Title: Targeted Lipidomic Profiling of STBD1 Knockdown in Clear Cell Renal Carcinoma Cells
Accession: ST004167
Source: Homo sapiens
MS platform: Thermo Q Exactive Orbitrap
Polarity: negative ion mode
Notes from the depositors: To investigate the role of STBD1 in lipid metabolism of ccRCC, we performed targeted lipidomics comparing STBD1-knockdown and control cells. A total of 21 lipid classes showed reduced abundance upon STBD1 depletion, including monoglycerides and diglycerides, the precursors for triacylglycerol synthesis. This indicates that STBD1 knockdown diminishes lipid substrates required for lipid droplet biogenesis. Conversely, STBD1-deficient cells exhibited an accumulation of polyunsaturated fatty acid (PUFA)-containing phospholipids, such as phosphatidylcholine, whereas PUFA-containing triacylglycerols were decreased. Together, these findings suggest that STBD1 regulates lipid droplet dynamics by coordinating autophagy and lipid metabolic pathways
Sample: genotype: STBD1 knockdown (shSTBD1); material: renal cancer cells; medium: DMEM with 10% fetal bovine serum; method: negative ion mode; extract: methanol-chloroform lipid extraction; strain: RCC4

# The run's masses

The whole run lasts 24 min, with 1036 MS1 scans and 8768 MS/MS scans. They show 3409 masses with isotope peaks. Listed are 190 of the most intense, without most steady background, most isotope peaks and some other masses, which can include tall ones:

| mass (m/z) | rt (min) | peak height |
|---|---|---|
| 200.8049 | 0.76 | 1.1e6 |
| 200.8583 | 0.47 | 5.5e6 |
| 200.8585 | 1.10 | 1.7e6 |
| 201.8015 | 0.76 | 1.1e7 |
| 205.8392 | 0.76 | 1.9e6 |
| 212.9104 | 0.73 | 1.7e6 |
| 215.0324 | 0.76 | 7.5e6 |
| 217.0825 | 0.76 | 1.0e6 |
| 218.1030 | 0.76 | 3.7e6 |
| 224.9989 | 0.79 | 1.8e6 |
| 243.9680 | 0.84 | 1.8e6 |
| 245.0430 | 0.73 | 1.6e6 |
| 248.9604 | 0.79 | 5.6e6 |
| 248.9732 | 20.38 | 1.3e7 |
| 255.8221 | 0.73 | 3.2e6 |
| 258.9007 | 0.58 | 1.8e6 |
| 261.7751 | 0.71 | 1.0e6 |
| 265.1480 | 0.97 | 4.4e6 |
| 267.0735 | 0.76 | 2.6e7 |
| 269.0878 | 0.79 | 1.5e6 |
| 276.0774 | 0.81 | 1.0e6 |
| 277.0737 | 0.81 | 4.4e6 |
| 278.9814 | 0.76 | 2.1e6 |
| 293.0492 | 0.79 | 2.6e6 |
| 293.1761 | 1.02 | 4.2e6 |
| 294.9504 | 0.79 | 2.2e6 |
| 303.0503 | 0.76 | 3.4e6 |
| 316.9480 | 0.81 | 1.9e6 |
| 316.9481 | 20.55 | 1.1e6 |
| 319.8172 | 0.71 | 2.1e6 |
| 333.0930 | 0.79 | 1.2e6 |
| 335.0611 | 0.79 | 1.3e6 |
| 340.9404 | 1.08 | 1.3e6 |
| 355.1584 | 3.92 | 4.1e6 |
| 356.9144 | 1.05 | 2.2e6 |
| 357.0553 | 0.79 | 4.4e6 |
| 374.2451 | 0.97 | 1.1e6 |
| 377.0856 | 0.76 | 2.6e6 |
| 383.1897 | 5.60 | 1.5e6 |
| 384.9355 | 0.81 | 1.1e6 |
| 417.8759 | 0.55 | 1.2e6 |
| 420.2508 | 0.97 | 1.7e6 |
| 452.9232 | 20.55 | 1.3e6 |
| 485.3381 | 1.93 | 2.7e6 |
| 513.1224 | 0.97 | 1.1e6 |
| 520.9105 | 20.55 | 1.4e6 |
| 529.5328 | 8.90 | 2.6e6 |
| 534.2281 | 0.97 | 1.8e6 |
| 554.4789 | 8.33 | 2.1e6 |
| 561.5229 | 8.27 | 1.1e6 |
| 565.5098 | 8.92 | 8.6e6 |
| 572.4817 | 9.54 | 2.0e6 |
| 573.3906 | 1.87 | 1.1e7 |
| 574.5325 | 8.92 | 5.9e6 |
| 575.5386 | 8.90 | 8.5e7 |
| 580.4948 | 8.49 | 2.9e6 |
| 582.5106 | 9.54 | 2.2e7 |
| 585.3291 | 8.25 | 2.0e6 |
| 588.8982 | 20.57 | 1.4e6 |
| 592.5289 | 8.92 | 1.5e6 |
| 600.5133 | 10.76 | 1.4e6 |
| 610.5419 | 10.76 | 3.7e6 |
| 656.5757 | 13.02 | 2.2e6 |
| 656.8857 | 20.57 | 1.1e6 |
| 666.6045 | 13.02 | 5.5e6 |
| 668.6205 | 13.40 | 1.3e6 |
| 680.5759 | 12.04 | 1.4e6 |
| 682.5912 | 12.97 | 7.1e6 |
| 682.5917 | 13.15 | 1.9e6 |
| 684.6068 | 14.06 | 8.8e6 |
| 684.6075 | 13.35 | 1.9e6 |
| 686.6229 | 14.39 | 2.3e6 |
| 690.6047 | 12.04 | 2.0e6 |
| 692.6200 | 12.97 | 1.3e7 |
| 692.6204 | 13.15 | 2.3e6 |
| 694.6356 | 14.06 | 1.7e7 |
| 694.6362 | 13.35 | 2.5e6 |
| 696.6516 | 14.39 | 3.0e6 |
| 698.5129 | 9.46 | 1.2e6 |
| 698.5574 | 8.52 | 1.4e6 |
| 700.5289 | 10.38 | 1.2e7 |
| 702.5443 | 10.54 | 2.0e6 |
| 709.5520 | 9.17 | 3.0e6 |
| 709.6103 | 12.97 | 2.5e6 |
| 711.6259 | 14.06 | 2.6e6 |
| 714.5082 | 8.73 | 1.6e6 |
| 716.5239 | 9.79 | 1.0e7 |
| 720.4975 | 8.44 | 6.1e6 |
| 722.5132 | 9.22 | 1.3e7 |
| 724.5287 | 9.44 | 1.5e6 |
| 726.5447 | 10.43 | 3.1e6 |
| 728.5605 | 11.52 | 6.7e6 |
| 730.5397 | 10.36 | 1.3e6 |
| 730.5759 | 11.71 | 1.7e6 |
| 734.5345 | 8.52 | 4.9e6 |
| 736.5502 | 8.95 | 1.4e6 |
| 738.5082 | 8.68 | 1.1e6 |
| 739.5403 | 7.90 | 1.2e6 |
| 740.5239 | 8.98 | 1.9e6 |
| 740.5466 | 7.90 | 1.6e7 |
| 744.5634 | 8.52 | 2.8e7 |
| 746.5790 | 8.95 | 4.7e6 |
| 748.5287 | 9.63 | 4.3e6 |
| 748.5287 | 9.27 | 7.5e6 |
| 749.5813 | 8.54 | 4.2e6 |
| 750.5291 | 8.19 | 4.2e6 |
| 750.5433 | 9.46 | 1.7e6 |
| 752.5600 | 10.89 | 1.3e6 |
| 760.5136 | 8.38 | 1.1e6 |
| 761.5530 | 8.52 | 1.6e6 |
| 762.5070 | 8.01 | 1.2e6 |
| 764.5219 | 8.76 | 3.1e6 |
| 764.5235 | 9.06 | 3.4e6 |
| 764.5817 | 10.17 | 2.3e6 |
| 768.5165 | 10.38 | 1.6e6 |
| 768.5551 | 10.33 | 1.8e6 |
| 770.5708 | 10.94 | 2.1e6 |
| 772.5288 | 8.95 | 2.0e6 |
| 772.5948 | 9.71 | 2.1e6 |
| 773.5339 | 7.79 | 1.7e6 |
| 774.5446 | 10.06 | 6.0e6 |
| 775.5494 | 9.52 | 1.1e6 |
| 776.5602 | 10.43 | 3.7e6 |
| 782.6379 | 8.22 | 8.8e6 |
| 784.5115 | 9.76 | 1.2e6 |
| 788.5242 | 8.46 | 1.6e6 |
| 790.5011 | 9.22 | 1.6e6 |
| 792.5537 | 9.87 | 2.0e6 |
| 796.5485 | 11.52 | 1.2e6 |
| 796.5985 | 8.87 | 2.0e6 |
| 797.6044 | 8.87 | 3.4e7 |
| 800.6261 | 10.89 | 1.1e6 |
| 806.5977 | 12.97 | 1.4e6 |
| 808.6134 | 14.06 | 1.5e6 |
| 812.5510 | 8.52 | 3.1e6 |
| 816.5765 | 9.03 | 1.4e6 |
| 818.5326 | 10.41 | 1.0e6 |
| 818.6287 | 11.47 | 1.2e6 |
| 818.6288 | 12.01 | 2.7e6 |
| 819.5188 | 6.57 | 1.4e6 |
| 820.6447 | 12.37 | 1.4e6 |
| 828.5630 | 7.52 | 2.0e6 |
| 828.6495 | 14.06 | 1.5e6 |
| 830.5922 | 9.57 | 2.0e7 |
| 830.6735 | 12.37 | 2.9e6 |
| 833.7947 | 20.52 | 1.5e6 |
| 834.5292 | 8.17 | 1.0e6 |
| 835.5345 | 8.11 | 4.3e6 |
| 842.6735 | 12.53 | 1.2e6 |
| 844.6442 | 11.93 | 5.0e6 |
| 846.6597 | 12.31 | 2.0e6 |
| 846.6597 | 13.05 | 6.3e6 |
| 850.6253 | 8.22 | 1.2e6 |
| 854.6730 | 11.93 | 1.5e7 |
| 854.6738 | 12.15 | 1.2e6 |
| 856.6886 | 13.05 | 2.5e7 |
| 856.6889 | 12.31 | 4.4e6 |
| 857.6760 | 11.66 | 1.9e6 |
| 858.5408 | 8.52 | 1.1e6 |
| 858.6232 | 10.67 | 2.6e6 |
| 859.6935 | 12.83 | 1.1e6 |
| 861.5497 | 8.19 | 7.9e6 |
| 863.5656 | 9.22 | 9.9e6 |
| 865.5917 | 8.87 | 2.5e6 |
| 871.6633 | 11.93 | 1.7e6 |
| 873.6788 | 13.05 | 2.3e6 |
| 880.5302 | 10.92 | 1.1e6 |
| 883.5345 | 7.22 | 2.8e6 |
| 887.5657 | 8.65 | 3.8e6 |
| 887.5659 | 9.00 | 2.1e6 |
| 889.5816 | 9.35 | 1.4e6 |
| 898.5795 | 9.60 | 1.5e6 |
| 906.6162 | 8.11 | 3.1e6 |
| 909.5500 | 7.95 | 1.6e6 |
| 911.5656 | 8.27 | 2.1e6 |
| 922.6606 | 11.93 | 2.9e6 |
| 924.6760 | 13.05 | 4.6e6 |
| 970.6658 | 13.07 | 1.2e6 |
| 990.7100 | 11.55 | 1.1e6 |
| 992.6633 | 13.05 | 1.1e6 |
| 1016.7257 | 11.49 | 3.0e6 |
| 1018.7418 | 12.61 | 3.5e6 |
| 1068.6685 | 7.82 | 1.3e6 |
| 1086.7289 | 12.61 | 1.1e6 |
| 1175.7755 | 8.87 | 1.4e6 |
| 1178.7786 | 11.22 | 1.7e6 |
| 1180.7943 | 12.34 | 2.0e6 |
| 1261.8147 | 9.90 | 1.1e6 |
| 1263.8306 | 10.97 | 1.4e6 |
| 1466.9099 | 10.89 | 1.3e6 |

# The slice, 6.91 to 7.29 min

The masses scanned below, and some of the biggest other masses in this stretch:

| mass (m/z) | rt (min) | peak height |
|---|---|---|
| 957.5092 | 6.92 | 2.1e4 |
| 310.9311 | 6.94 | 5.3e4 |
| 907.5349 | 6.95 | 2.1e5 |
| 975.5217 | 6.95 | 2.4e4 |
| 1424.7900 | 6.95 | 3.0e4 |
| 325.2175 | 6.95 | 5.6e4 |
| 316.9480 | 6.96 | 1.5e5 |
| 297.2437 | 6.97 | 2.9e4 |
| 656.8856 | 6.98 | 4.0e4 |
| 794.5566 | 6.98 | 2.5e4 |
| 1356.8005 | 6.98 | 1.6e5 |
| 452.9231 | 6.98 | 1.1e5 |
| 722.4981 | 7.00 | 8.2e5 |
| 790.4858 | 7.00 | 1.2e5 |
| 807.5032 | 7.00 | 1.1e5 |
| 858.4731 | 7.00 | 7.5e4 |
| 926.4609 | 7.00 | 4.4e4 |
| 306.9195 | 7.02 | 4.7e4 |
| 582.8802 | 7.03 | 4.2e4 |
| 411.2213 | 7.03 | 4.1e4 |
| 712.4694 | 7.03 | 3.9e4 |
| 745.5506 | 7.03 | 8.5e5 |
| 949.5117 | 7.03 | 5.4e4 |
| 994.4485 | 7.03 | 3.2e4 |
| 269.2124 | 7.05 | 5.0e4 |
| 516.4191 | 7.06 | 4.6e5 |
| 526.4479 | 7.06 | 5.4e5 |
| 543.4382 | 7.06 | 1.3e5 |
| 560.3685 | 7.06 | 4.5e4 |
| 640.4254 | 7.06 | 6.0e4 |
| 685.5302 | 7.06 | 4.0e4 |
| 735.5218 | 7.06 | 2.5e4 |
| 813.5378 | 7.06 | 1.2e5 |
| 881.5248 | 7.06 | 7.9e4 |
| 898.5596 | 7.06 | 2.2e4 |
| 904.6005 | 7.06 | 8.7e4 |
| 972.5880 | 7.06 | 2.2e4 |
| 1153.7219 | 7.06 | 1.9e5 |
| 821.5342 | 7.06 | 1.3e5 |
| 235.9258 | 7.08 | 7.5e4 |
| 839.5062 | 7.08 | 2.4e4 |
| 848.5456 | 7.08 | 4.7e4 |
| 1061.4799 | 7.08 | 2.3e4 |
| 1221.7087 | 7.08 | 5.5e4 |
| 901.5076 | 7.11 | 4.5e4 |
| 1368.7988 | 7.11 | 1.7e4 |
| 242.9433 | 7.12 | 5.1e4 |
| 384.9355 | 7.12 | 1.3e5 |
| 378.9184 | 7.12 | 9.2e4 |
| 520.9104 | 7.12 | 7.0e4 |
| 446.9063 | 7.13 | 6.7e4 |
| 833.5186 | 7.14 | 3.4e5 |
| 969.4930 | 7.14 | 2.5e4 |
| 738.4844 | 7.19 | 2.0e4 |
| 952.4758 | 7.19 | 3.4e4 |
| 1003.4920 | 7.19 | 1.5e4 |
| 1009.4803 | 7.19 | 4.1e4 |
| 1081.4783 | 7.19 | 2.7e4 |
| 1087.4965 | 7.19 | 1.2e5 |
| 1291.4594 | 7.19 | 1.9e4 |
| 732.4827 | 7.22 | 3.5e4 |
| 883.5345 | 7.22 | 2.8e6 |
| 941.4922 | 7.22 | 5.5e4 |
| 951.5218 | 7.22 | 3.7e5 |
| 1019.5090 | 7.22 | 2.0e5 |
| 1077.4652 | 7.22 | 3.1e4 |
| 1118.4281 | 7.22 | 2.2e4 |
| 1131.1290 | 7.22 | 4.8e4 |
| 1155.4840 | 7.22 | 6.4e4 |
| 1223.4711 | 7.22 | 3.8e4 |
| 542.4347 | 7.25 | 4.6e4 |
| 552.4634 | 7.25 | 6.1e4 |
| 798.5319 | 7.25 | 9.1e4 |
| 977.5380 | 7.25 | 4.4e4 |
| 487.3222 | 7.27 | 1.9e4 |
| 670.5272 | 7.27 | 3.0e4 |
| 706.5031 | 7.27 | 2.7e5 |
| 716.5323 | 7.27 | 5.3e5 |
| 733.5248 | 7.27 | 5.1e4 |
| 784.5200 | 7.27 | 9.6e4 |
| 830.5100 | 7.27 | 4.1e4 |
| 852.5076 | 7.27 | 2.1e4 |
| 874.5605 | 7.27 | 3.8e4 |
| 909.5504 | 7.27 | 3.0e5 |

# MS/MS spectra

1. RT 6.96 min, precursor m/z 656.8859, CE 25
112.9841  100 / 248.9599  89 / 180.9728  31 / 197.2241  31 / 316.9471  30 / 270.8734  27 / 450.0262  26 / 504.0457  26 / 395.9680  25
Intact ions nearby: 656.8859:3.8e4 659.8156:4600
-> Likely inorganic or metal-containing ion. Estimated probability 0.80.

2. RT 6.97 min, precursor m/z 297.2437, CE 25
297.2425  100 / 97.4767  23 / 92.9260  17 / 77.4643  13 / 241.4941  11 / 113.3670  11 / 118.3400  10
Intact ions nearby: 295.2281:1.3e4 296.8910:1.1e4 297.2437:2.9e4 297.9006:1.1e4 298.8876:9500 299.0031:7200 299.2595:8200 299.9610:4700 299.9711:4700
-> Ion formula C18H33O3-; adduct and structure open. This scan alone may not settle the call.

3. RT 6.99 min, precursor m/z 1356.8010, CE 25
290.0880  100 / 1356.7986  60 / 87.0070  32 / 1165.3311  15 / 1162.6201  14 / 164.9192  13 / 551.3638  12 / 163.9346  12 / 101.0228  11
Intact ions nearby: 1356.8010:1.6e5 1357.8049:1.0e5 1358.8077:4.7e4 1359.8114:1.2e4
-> Tentative composition C65H118N3O26-. Estimated probability 0.66.
Assigned peaks: m/z 290.0880 C11H16NO8-; m/z 1162.6201 C53H96NO26-; m/z 1356.7986 precursor

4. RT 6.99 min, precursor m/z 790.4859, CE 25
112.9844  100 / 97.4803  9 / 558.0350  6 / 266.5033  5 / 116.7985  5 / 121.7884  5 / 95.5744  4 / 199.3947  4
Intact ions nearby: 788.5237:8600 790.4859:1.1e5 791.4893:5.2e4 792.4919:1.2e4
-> Tentative composition C38H74NNaO12P-. Another ion of the same compound would help confirm this.

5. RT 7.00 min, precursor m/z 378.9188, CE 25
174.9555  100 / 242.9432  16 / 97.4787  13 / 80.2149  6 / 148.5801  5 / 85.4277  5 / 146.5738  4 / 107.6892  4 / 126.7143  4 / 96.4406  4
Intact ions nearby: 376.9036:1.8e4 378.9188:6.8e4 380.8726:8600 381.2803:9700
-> Likely inorganic or metal-containing ion. Estimated probability 0.80.

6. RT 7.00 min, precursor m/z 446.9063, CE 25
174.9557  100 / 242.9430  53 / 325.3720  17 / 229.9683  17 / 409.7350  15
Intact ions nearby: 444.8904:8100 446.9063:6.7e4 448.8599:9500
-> Likely inorganic or metal-containing ion. Estimated probability 0.65.

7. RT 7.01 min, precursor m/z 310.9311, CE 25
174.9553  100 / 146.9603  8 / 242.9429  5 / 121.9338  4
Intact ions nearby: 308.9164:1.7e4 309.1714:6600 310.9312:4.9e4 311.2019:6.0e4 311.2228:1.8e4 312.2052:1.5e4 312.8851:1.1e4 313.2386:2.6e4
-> Likely inorganic or metal-containing ion. Estimated probability 0.80. The spectrum may be mixed.

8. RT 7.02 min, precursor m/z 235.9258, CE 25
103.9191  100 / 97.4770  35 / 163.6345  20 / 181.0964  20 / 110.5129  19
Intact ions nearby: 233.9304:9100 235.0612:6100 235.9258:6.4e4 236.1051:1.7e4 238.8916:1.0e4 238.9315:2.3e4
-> Likely inorganic or metal-containing ion. This scan alone may not settle the call. Estimated probability 0.78.

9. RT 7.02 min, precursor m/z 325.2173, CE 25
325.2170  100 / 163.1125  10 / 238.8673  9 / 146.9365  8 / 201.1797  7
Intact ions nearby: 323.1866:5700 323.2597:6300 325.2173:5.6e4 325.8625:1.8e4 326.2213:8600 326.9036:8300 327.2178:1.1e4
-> Tentative composition C22H29O2-. This scan alone may not settle the call.

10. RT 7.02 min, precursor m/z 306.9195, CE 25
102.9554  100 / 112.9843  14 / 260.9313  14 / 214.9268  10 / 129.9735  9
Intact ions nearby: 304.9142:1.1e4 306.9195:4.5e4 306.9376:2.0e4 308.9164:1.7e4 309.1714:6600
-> Likely inorganic or metal-containing ion. Estimated probability 0.80.

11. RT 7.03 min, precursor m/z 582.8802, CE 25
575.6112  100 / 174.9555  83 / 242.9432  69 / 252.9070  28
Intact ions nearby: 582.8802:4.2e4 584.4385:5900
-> Likely inorganic or metal-containing ion. Estimated probability 0.65.

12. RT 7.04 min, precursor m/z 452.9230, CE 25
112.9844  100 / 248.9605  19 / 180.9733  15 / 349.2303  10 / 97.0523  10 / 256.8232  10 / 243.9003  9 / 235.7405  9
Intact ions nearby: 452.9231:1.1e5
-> Likely inorganic or metal-containing ion. Estimated probability 0.80.

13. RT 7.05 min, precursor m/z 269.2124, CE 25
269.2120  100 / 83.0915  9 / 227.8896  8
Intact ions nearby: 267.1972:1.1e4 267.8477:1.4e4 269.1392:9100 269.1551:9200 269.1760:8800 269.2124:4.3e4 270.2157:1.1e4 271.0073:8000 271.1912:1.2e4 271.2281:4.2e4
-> Ion formula C16H29O3-; adduct and structure open. This scan alone may not settle the call.

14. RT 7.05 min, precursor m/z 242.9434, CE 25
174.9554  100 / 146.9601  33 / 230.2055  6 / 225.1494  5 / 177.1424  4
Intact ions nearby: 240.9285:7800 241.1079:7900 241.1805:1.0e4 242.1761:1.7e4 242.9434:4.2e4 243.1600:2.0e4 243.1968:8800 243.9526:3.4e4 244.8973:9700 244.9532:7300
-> Likely inorganic or metal-containing ion. This scan alone may not settle the call. Estimated probability 0.78.

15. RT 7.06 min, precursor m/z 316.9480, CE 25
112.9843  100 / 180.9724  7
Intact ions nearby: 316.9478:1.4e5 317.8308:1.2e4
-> Likely inorganic or metal-containing ion. Estimated probability 0.80.

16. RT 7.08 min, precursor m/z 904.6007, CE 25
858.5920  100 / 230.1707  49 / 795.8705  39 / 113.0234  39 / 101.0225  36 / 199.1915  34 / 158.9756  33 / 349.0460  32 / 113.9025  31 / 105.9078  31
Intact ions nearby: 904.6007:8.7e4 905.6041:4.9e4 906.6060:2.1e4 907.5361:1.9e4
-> Ion formula C47H86NO15-; adduct and structure open. This scan alone may not settle the call. Some main peaks are unassigned, so the spectrum may be mixed.

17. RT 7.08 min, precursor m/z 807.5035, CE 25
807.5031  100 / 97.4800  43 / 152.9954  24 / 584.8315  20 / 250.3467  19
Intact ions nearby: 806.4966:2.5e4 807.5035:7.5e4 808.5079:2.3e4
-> Ion formula C41H76O13P-; adduct and structure open. This scan alone may not settle the call.

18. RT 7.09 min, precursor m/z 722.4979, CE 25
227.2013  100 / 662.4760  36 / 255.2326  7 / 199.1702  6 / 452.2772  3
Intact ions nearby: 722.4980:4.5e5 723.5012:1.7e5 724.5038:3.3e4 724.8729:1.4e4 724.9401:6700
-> Lipid: PC 14:0_14:0 (C36H72NO8P, [M+HCOO]-).
Assigned peaks: m/z 199.1702 C12H23O2-; m/z 227.2013 C14H27O2-; m/z 255.2326 C16H31O2-; m/z 662.4760 C35H69NO8P- (C2H4O2 lost)

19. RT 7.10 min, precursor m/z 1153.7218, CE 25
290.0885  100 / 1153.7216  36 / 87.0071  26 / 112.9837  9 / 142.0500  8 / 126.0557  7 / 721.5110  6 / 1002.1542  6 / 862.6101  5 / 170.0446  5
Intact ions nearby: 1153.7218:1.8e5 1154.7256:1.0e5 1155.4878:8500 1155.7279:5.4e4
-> C57H105N2O21-; most likely C57H106N2O21 as [M-H]-. No structure assigned. Estimated probability 0.82.
Ranked candidates for C57H106N2O21 [M-H]-: GM3 d18:0/16:0, CCCCCCCCCCCCCCCC(=O)NC(COC1OC(CO)C(OC2OC(CO)C(O)C(OC3(C(=O)O)CC(O)C(NC(C)=O)C(C(O)C(O)CO)O3)C2O)C(O)C1O)C(O)CCCCCCCCCCCCCCC, p=26%; GM3 d20:0/14:0, CCCCCCCCCCCCCCCCCC(O)C(COC1OC(CO)C(OC2OC(CO)C(O)C(OC3(C(=O)O)CC(O)C(NC(C)=O)C(C(O)C(O)CO)O3)C2O)C(O)C1O)NC(=O)CCCCCCCCCCCCC, p=16%; CCCCCCCCCCCCCCCCCCC(=O)NC(COC1OC(CO)C(OC2OC(CO)C(O)C(OC3(C(=O)O)CC(O)C(NC(C)=O)C(C(O)C(O)CO)O3)C2O)C(O)C1O)C(O)CCCCCCCCCCCC, p=5%; other, p=53%
Assigned peaks: m/z 126.0557 C6H8NO2-; m/z 142.0500 C6H8NO3-; m/z 290.0885 C11H16NO8-; m/z 721.5110 C38H73O12-; m/z 862.6101 C42H88NO16-; m/z 1153.7216 precursor

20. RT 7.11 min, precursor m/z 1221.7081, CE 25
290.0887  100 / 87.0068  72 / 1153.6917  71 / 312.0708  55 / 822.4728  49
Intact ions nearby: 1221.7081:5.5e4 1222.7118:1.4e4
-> Comes out with scan 19, and the two masses fit one molecule, C57H106N2O21, as [M-H]- there and [M-H+HCOONa]- here. That would make the ion C58H106N2NaO23-.
Assigned peaks: m/z 87.0068 CH4NaO3-; m/z 290.0887 C11H16NO8-; m/z 312.0708 C11H15NNaO8-; m/z 1153.6917 C55H104NNaO22-•

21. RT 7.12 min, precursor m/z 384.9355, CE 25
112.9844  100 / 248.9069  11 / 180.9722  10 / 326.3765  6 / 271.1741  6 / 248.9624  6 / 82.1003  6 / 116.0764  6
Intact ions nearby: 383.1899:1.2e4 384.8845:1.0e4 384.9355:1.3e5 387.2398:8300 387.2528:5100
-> Likely salt cluster ion: C6O6F9Na2-. Estimated probability 0.96.

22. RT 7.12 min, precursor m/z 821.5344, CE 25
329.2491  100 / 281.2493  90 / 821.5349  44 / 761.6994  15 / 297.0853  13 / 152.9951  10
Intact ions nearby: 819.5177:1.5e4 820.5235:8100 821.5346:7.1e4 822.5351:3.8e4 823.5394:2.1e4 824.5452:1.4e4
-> Level 3: PG 18:1_22:5 | C46H79O10P | [M-H]-.
Assigned peaks: m/z 152.9951 C3H6O5P-; m/z 281.2493 C18H33O2-; m/z 329.2491 C22H33O2-; m/z 821.5349 precursor

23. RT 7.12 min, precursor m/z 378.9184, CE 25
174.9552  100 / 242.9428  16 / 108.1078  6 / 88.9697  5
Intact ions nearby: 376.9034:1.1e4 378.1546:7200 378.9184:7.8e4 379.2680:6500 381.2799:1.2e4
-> Likely inorganic or metal-containing ion. Estimated probability 0.65.

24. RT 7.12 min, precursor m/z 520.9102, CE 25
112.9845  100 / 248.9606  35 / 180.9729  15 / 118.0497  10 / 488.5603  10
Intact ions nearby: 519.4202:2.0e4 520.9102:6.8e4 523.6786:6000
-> Likely inorganic or metal-containing ion. Estimated probability 0.80.

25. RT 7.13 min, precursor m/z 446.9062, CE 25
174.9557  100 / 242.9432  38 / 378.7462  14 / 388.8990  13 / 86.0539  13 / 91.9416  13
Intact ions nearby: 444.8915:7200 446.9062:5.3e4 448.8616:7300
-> Likely inorganic or metal-containing ion. Estimated probability 0.65.

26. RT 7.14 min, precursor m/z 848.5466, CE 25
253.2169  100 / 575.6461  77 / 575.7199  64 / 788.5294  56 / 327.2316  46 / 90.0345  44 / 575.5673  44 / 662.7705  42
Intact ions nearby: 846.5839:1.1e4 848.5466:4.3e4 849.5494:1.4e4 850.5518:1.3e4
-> Tentative composition C47H79NO10P-. This scan alone may not settle the call.

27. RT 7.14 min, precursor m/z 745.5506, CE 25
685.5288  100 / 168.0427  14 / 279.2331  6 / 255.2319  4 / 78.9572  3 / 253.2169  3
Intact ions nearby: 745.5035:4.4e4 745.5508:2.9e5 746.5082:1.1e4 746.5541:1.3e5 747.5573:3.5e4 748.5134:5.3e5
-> Lipid: SM 34:2;O2 (C39H77N2O6P, [M+HCOO]-).
Assigned peaks: m/z 168.0427 C4H11NO4P-; m/z 255.2319 C16H31O2-; m/z 279.2331 C18H31O2-; m/z 685.5288 C38H74N2O6P- (C2H4O2 lost)

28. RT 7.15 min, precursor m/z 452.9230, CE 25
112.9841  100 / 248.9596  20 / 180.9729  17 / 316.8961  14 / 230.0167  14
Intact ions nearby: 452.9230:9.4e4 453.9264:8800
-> Likely inorganic or metal-containing ion. Estimated probability 0.65.

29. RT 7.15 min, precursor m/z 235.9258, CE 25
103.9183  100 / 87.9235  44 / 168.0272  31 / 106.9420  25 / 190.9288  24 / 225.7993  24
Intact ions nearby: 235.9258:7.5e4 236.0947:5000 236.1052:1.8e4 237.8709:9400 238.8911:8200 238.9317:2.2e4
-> Likely inorganic or metal-containing ion. Estimated probability 0.80.

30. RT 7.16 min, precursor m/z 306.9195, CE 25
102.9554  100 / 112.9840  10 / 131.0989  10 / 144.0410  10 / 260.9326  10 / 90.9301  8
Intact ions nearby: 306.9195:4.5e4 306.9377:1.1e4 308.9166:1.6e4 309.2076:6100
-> Likely inorganic or metal-containing ion. Estimated probability 0.65.

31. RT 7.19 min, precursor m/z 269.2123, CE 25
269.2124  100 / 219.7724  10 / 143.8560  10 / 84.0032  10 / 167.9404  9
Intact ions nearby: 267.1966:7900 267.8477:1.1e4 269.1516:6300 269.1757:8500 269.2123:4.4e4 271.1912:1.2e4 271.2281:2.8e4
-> Tentative composition C16H29O3-. This scan alone may not settle the call.

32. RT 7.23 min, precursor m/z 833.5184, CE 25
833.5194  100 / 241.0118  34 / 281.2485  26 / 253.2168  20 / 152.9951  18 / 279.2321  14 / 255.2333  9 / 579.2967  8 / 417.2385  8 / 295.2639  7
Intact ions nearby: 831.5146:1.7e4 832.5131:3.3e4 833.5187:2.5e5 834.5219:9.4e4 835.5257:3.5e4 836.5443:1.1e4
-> Fragments are those of a phosphatidylinositol. Mass fits PI 34:2, C43H79O13P, as [M-H]-.
Assigned peaks: m/z 152.9951 C3H6O5P-; m/z 241.0118 C6H10O8P-; m/z 253.2168 C16H29O2-; m/z 255.2333 C16H31O2-; m/z 279.2321 C18H31O2-; m/z 281.2485 C18H33O2-; m/z 295.2639 C19H35O2-; m/z 833.5194 precursor

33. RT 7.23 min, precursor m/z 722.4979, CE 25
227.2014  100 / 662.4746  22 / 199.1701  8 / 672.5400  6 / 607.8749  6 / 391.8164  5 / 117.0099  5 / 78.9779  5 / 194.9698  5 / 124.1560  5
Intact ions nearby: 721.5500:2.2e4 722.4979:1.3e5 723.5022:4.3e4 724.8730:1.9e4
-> PC 14:0_14:0, C36H72NO8P, [M+HCOO]-; phosphatidylcholine by its class-specific fragments.
Assigned peaks: m/z 194.9698 C4H4O7P-; m/z 199.1701 C12H23O2-; m/z 227.2014 C14H27O2-; m/z 662.4746 C35H69NO8P- (C2H4O2 lost)

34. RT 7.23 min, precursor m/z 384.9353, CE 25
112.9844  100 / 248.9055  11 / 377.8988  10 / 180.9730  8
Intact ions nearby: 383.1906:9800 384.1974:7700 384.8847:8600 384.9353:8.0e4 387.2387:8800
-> Likely salt cluster ion: C6O6F9Na2-. Estimated probability 0.94.

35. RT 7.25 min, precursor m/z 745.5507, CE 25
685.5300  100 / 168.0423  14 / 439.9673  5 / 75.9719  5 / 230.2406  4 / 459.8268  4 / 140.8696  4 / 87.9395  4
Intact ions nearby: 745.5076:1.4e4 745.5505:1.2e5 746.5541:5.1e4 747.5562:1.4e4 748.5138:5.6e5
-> [M+HCOO]- of SM 34:2;O2, C39H77N2O6P (rule-based lipid annotation).
Assigned peaks: m/z 168.0423 C4H11NO4P-; m/z 685.5300 C38H74N2O6P- (C2H4O2 lost)

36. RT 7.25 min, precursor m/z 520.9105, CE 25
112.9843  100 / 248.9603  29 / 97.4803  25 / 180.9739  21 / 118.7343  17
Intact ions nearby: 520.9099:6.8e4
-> Likely inorganic or metal-containing ion. Estimated probability 0.80.

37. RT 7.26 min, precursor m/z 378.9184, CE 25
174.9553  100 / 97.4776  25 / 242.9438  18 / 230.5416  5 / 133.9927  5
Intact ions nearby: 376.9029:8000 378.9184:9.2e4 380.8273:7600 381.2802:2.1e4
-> Likely inorganic or metal-containing ion. This scan alone may not settle the call. Estimated probability 0.78.

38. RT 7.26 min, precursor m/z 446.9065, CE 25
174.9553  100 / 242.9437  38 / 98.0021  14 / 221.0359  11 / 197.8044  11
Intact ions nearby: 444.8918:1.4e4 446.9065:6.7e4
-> Likely inorganic or metal-containing ion. Estimated probability 0.65.

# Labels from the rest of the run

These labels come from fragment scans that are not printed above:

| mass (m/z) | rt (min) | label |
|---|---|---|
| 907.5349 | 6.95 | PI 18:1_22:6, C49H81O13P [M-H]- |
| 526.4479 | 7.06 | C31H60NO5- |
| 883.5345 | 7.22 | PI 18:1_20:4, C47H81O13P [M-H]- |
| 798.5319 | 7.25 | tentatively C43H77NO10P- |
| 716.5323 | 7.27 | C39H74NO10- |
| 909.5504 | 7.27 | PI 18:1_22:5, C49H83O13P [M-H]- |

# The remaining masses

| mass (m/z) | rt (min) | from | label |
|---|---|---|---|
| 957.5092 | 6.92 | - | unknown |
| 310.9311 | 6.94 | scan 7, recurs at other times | probably an inorganic or metal-containing ion (perhaps background, or a peak's tail) |
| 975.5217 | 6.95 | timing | probably [M-H+HCOONa]- of the molecule that gives 907.5349 (PI 18:1_22:6) |
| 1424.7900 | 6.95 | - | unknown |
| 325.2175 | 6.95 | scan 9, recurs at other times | tentatively C22H29O2- (perhaps background, or a peak's tail) |
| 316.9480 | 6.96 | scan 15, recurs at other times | probably an inorganic or metal-containing ion (perhaps background, or a peak's tail) |
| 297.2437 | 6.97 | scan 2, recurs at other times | probably C18H33O3- (perhaps background, or a peak's tail) |
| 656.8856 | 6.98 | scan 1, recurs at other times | probably an inorganic or metal-containing ion (perhaps background, or a peak's tail) |
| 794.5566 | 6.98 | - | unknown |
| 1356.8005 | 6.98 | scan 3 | tentatively C65H118N3O26- |
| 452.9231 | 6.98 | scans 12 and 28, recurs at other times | probably an inorganic or metal-containing ion (perhaps background, or a peak's tail) |
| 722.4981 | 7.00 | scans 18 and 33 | PC 14:0_14:0, C36H72NO8P [M+HCOO]- |
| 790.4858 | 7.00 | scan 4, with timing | probably [M+HCOO+HCOONa]- of the molecule that gives 722.4981 (PC 14:0_14:0) |
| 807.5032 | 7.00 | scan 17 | probably C41H76O13P- |
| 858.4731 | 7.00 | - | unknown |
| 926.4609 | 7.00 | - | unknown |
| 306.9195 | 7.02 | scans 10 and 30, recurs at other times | probably an inorganic or metal-containing ion (perhaps background, or a peak's tail) |
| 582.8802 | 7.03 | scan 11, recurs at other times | probably an inorganic or metal-containing ion (perhaps background, or a peak's tail) |
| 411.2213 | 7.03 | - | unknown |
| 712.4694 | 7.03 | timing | probably [M+Cl]- of the molecule that gives 722.4981 (PC 14:0_14:0) |
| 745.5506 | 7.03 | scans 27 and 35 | SM 34:2;O2, C39H77N2O6P [M+HCOO]- |
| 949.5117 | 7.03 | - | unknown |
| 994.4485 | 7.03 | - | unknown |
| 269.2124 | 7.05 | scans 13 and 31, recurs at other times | probably C16H29O3- (perhaps background, or a peak's tail) |
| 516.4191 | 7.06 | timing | probably [M+Cl]- of the molecule that gives 526.4479 (C30H59NO3) |
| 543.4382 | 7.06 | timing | probably [M+NO3]- of the molecule that gives 526.4479 (C30H59NO3) |
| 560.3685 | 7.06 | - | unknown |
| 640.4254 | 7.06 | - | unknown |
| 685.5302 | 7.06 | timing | probably an in-source fragment of the molecule that gives 745.5506 (SM 34:2;O2) |
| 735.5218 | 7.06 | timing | probably [M+Cl]- of the molecule that gives 745.5506 (SM 34:2;O2) |
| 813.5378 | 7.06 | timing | probably [M+HCOO+HCOONa]- of the molecule that gives 745.5506 (SM 34:2;O2) |
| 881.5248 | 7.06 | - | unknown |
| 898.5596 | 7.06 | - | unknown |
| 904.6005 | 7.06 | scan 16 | probably C47H86NO15- (the spectrum may be mixed) |
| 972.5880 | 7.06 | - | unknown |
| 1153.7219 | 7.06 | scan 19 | probably C57H106N2O21 [M-H]- |
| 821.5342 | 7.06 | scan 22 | PG 18:1_22:5 or its isomer BMP, C46H79O10P [M-H]- |
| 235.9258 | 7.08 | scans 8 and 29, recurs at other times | probably an inorganic or metal-containing ion (perhaps background, or a peak's tail) |
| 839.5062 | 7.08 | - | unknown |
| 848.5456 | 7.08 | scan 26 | tentatively C47H79NO10P- |
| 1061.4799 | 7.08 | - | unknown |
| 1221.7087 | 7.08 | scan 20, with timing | probably [M-H+HCOONa]- of the molecule that gives 1153.7219 (C57H106N2O21) |
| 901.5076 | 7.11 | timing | probably [M-H+HCOONa]- of the molecule that gives 833.5186 (PI 34:2) |
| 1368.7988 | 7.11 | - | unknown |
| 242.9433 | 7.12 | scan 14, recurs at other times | probably an inorganic or metal-containing ion (perhaps background, or a peak's tail) |
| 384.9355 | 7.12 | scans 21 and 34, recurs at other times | probably a salt cluster ion (perhaps background, or a peak's tail) |
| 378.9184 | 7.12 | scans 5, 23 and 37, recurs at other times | probably an inorganic or metal-containing ion (perhaps background, or a peak's tail) |
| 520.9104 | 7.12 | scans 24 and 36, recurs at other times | probably an inorganic or metal-containing ion (perhaps background, or a peak's tail) |
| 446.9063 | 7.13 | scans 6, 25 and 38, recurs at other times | probably an inorganic or metal-containing ion (perhaps background, or a peak's tail) |
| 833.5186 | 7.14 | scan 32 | PI 34:2, C43H79O13P [M-H]- |
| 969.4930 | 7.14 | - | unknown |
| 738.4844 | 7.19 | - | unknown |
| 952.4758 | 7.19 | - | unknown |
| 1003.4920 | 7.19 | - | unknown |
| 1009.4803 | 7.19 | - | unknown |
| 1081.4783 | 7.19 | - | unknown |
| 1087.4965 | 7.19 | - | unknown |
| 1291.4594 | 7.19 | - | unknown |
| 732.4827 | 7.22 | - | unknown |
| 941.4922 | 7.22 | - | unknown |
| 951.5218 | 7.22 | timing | probably [M-H+HCOONa]- of the molecule that gives 883.5345 (PI 18:1_20:4) |
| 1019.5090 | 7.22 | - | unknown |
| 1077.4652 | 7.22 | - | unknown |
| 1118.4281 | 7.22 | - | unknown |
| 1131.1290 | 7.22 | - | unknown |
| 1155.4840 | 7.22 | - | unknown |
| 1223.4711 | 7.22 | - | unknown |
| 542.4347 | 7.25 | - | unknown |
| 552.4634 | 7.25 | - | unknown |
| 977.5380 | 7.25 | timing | probably [M-H+HCOONa]- of the molecule that gives 909.5504 (PI 18:1_22:5) |
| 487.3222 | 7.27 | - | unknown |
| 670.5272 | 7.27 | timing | probably [M-H]- of the molecule that gives 716.5323 (C38H73NO8) |
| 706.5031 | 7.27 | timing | probably [M+Cl]- of the molecule that gives 716.5323 (C38H73NO8) |
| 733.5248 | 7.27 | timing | probably [M+NO3]- of the molecule that gives 716.5323 (C38H73NO8) |
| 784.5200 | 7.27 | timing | probably [M+HCOO+HCOONa]- of the molecule that gives 716.5323 (C38H73NO8) |
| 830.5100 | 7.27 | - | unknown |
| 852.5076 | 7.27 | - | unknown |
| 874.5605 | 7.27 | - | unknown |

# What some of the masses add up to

- At 6.95 min, 2 masses probably come from one molecule, PI 18:1_22:6 (C49H81O13P): 907.5349 [M-H]- and 975.5217 [M-H+HCOONa]-.
- At 7.00 min, 3 masses probably come from one molecule, PC 14:0_14:0 (C36H72NO8P): 722.4981 [M+HCOO]-, 712.4694 [M+Cl]- and 790.4858 [M+HCOO+HCOONa]-.
- At 7.03 min, 4 masses probably come from one molecule, SM 34:2;O2 (C39H77N2O6P): 745.5506 [M+HCOO]-, 735.5218 [M+Cl]-, 813.5378 [M+HCOO+HCOONa]- and 685.5302 fragment.
- At 7.06 min, 2 masses probably come from one molecule, C57H106N2O21: 1153.7219 [M-H]- and 1221.7087 [M-H+HCOONa]-.
- At 7.06 min, 3 masses probably come from one molecule, C30H59NO3: 526.4479 [M+HCOO]-, 516.4191 [M+Cl]- and 543.4382 [M+NO3]-.
- At 7.14 min, 2 masses probably come from one molecule, PI 34:2 (C43H79O13P): 833.5186 [M-H]- and 901.5076 [M-H+HCOONa]-.
- At 7.22 min, 2 masses probably come from one molecule, PI 18:1_20:4 (C47H81O13P): 883.5345 [M-H]- and 951.5218 [M-H+HCOONa]-.
- At 7.27 min, 2 masses probably come from one molecule, PI 18:1_22:5 (C49H83O13P): 909.5504 [M-H]- and 977.5380 [M-H+HCOONa]-.
- At 7.27 min, 5 masses probably come from one molecule, C38H73NO8: 716.5323 [M+HCOO]-, 670.5272 [M-H]-, 706.5031 [M+Cl]-, 733.5248 [M+NO3]- and 784.5200 [M+HCOO+HCOONa]-.